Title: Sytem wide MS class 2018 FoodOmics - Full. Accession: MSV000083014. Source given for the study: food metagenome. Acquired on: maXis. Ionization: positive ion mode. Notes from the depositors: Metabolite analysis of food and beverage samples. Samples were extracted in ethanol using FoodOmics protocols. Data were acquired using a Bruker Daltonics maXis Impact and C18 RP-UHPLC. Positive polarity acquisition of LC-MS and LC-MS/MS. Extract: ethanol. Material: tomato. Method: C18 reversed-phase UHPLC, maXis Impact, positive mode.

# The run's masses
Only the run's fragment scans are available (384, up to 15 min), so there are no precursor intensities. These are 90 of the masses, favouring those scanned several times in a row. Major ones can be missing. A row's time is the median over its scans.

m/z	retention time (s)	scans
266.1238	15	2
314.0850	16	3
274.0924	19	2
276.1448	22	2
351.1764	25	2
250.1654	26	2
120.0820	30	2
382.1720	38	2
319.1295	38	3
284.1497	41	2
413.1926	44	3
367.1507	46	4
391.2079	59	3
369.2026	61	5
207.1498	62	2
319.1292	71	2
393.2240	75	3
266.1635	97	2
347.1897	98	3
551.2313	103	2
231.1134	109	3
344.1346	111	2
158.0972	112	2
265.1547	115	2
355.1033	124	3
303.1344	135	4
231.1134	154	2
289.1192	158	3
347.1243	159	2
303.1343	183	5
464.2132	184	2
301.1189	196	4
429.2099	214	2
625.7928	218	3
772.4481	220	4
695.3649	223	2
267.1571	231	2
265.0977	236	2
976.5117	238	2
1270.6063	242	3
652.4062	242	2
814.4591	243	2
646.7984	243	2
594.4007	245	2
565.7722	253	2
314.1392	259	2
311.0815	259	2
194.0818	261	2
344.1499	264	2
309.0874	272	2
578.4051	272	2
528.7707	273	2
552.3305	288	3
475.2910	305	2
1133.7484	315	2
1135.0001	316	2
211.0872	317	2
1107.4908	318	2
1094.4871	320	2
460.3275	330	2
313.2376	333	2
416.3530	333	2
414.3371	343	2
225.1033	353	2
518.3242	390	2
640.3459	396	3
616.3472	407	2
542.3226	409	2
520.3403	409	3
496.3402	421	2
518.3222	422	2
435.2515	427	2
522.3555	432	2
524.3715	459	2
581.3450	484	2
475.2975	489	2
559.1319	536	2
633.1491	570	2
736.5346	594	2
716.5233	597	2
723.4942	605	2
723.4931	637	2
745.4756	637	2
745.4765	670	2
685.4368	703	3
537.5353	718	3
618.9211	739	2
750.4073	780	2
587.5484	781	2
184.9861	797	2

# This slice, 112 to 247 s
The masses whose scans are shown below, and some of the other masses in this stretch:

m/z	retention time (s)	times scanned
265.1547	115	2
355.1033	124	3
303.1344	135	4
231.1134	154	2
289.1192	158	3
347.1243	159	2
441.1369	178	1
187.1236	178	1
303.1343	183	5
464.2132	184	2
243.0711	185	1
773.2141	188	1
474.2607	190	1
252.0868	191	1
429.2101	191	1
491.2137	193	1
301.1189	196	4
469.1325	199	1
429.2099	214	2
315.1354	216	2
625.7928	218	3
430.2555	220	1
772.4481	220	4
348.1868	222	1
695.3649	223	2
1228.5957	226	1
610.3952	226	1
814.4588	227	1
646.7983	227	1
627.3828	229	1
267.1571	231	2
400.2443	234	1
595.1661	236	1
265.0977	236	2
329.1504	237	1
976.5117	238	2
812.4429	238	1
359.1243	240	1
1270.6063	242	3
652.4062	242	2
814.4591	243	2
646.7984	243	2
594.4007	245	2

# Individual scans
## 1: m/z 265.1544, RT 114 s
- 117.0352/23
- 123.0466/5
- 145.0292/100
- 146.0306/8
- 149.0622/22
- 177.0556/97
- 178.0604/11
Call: C14H20N2O3, seen as [M+H]+. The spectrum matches Feruloylputrescine, NCCCCNC(=O)C=Cc1ccc(O)c(OC)c1 (MSI level 2). Compound class: Cinnamic acids and derivatives.
Fragment ions: 177.0556 C10H9O3+ feruloyl acylium; 145.0292 C9H5O2+

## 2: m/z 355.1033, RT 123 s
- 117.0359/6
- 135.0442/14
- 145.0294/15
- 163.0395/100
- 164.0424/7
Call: Chlorogenic Acid, C16H18O9, [M+H]+, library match (level 2). SMILES O=C(C=Cc1ccc(O)c(O)c1)OC1CC(O)(C(=O)O)CC(O)C1O Ambiguous: Cryptochlorogenic acid (O=C(C=Cc1ccc(O)c(O)c1)OC1C(O)CC(O)(C(=O)O)CC1O) fits too. Belongs to Organic oxygen compounds / Organooxygen compounds.
Fragment ions: 163.0395 C9H7O3+; 145.0294 C9H5O2+; 135.0442 C8H7O2+

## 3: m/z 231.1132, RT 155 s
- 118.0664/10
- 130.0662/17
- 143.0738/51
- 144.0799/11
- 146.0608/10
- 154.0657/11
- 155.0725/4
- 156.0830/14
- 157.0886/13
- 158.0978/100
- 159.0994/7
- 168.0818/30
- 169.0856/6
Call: [M+H]+, C13H14N2O2, CC1NC(C(=O)O)Cc2c1[nH]c1ccccc21, Tetrahydroharman-3-carboxylic acid [level 2]. (Alkaloids and derivatives > Harmala alkaloids).
Fragment ions: 168.0818 C12H10N+ loss of CH5NO2; 158.0978 C11H12N+ loss of C2H3NO2; 157.0886 C11H11N+•; 154.0657 C11H8N+ loss of C2H7NO2; 146.0608 C9H8NO+ loss of C4H7NO; 143.0738 C10H9N+•; 130.0662 C9H8N+ indolylmethyl (quinolinium); 118.0664 C8H8N+

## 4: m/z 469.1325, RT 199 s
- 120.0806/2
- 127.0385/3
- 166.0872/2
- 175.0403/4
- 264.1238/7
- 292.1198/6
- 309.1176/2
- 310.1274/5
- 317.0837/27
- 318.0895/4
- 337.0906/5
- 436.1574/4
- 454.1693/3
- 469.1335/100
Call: Ion formula C19H26NaO12+; adduct and structure open. This scan alone may not settle the call.

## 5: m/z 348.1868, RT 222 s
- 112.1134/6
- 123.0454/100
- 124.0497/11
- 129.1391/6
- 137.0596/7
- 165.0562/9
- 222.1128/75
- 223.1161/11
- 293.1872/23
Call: By mass alone: 129.1391 C7H17N2+, 123.0454 C7H7O2+, 112.1134 C7H14N+. No confident formula. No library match.

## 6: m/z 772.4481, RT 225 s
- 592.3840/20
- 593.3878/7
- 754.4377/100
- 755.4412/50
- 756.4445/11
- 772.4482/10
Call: Best ion formula, uncertain: C39H66NO14+.

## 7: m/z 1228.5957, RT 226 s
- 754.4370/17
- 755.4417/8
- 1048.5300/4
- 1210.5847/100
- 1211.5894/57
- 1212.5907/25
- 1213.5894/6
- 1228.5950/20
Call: Ion formula C56H94NO28+; adduct and structure open. This scan alone may not settle the call.

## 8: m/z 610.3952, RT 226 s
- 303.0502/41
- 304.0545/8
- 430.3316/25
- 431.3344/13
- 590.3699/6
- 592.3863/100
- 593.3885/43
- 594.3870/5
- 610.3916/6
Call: Likely formula C33H55NO9 ([M+H]+, ion C33H56NO9+). Likely class: Steroids and steroid derivatives.
Fragment ions: 610.3916 precursor; 592.3863 C33H54NO8+ loss of H2O; 431.3344 C31H43O+; 303.0502 C15H11O7+

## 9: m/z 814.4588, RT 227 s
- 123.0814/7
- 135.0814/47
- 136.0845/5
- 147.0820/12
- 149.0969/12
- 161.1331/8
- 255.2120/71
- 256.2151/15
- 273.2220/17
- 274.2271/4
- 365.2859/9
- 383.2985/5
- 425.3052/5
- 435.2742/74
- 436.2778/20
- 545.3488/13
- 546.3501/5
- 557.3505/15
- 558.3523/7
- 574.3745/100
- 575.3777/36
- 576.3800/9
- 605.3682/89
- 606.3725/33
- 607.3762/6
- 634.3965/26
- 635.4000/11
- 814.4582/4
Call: Losses from the precursor: C6H12O6 to 634.3965. By mass alone: 161.1331 C12H17+, 149.0969 C10H13O+, 135.0814 C9H11O+, 123.0814 C8H11O+. No confident formula. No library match.

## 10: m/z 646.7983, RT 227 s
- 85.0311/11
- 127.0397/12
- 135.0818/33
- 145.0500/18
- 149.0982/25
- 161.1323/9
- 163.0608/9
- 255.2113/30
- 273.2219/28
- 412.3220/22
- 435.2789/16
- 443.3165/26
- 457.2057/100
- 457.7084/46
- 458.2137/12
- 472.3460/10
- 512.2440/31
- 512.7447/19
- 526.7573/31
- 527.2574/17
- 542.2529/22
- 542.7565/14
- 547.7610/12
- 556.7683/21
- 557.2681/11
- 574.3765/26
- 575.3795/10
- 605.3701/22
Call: By mass alone: 135.0818 C9H11O+, 127.0397 C6H7O3+. No confident formula. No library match.

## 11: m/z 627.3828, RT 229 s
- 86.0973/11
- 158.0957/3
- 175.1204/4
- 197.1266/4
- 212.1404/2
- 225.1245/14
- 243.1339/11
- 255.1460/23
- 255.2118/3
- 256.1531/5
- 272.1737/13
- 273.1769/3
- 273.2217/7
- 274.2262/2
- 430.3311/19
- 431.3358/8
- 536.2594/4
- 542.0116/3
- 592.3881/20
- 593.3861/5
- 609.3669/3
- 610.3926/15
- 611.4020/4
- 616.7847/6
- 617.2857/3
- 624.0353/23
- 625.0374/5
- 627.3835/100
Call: By mass alone: 86.0973 C5H12N+. Commonly read as 86.0973 (leucine or isoleucine immonium), though other structures fit. No confident formula. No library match.

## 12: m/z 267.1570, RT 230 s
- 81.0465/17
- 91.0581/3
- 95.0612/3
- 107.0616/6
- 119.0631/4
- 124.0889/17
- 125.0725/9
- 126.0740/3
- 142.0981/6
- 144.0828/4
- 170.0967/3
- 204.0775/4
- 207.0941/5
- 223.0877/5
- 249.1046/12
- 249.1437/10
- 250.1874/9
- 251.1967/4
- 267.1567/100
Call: By mass alone: 170.0967 C12H12N+, 142.0981 C6H12N3O+, 95.0612 C5H7N2+. No confident formula. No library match.

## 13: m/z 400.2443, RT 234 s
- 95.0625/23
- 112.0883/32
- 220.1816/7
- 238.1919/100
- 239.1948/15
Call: Likely formula C19H33N3O6 ([M+H]+, ion C19H34N3O6+).
Fragment ions: 238.1919 C13H24N3O+; 220.1816 C13H22N3+; 112.0883 C5H10N3+
Chance of each structure for C19H33N3O6 [M+H]+: CCCCCCCC(=O)NCCc1cncn1C1OC(CO)C(O)C(O)C1O (in silico) 0.18; other 0.82

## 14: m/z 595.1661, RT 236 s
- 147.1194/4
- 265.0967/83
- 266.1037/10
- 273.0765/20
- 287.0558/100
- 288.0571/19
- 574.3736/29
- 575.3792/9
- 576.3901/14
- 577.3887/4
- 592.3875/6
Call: Ion formula C27H31O15+; adduct and structure open.

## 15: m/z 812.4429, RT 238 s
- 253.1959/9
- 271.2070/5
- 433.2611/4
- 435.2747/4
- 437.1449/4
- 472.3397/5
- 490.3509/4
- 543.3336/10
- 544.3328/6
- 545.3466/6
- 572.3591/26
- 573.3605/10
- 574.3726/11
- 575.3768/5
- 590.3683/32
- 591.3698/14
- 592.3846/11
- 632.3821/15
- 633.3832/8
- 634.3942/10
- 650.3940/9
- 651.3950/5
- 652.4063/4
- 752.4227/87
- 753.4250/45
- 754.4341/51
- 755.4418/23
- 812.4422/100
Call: Losses from the precursor: C2H4O2 to 752.4227, C6H10O5 to 650.3940, C6H12O6 to 632.3821. No confident formula. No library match.

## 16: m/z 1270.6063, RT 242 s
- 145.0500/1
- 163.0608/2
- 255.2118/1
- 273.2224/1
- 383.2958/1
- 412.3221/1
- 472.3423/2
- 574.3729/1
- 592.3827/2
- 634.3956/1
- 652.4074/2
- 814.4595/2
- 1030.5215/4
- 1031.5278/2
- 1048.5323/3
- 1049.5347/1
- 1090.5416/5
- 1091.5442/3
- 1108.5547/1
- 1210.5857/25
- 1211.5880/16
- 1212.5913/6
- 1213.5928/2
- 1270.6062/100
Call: Ion formula C58H96NO29+; adduct and structure open.

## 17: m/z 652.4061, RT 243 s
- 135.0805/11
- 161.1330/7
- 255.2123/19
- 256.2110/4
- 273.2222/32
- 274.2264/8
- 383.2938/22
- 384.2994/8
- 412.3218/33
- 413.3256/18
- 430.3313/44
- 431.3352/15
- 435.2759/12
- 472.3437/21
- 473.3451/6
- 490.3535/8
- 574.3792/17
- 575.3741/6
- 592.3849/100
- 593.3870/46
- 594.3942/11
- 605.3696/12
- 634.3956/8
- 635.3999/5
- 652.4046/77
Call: Losses from the precursor: C6H12O6 to 472.3437. By mass alone: 161.1330 C12H17+. No confident formula. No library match.

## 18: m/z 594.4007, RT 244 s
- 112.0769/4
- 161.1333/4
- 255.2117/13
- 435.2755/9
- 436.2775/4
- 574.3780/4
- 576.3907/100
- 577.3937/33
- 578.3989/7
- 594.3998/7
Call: Likely formula C33H55NO8 ([M+H]+, ion C33H56NO8+). Likely class: Steroids and steroid derivatives.
Fragment ions: 594.3998 precursor; 576.3907 C33H54NO7+ loss of H2O; 435.2755 C25H39O6+; 255.2117 C19H27+; 161.1333 C12H17+; 112.0769 C6H10NO+
Chance of each structure for C33H55NO8 [M+H]+: CC1CNC2(OC3CC4C5CCC6CC(OC7OC(CO)C(O)C(O)C7O)CCC6(C)C5CCC4(C)C3C2C)C(O)C1 (in silico) 0.18; other 0.82

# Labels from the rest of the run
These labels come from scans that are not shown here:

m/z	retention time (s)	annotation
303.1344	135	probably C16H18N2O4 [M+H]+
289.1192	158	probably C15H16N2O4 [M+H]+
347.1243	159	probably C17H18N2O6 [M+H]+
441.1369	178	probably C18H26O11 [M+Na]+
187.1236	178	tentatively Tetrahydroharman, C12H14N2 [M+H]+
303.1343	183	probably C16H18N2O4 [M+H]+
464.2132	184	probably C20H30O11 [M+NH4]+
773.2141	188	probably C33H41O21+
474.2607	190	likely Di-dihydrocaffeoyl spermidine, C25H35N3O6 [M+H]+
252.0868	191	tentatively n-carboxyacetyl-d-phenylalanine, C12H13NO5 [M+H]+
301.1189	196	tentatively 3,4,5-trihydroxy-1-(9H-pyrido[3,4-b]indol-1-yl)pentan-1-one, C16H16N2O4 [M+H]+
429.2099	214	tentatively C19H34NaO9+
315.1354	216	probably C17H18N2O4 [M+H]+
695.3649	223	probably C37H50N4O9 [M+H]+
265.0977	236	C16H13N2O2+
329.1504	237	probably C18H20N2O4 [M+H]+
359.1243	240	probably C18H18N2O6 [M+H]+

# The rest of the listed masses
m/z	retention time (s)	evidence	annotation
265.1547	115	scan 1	putatively Feruloylputrescine, C14H20N2O3 [M+H]+
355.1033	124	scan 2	putatively Chlorogenic Acid or an isomer, C16H18O9 [M+H]+
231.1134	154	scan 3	putatively Tetrahydroharman-3-carboxylic acid, C13H14N2O2 [M+H]+
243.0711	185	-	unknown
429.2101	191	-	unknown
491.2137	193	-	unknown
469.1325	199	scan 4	probably C19H26NaO12+
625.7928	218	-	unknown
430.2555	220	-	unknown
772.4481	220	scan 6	tentatively C39H66NO14+
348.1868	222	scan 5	unknown
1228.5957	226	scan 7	probably C56H94NO28+
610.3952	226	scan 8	probably C33H55NO9 [M+H]+
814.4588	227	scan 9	unknown
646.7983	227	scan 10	unknown
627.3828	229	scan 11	unknown
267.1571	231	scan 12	unknown
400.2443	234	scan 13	probably C19H33N3O6 [M+H]+
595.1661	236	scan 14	probably C27H31O15+
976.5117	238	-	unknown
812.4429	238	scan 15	unknown
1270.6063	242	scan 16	probably C58H96NO29+
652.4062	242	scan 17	unknown
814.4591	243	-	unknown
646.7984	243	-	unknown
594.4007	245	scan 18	probably C33H55NO8 [M+H]+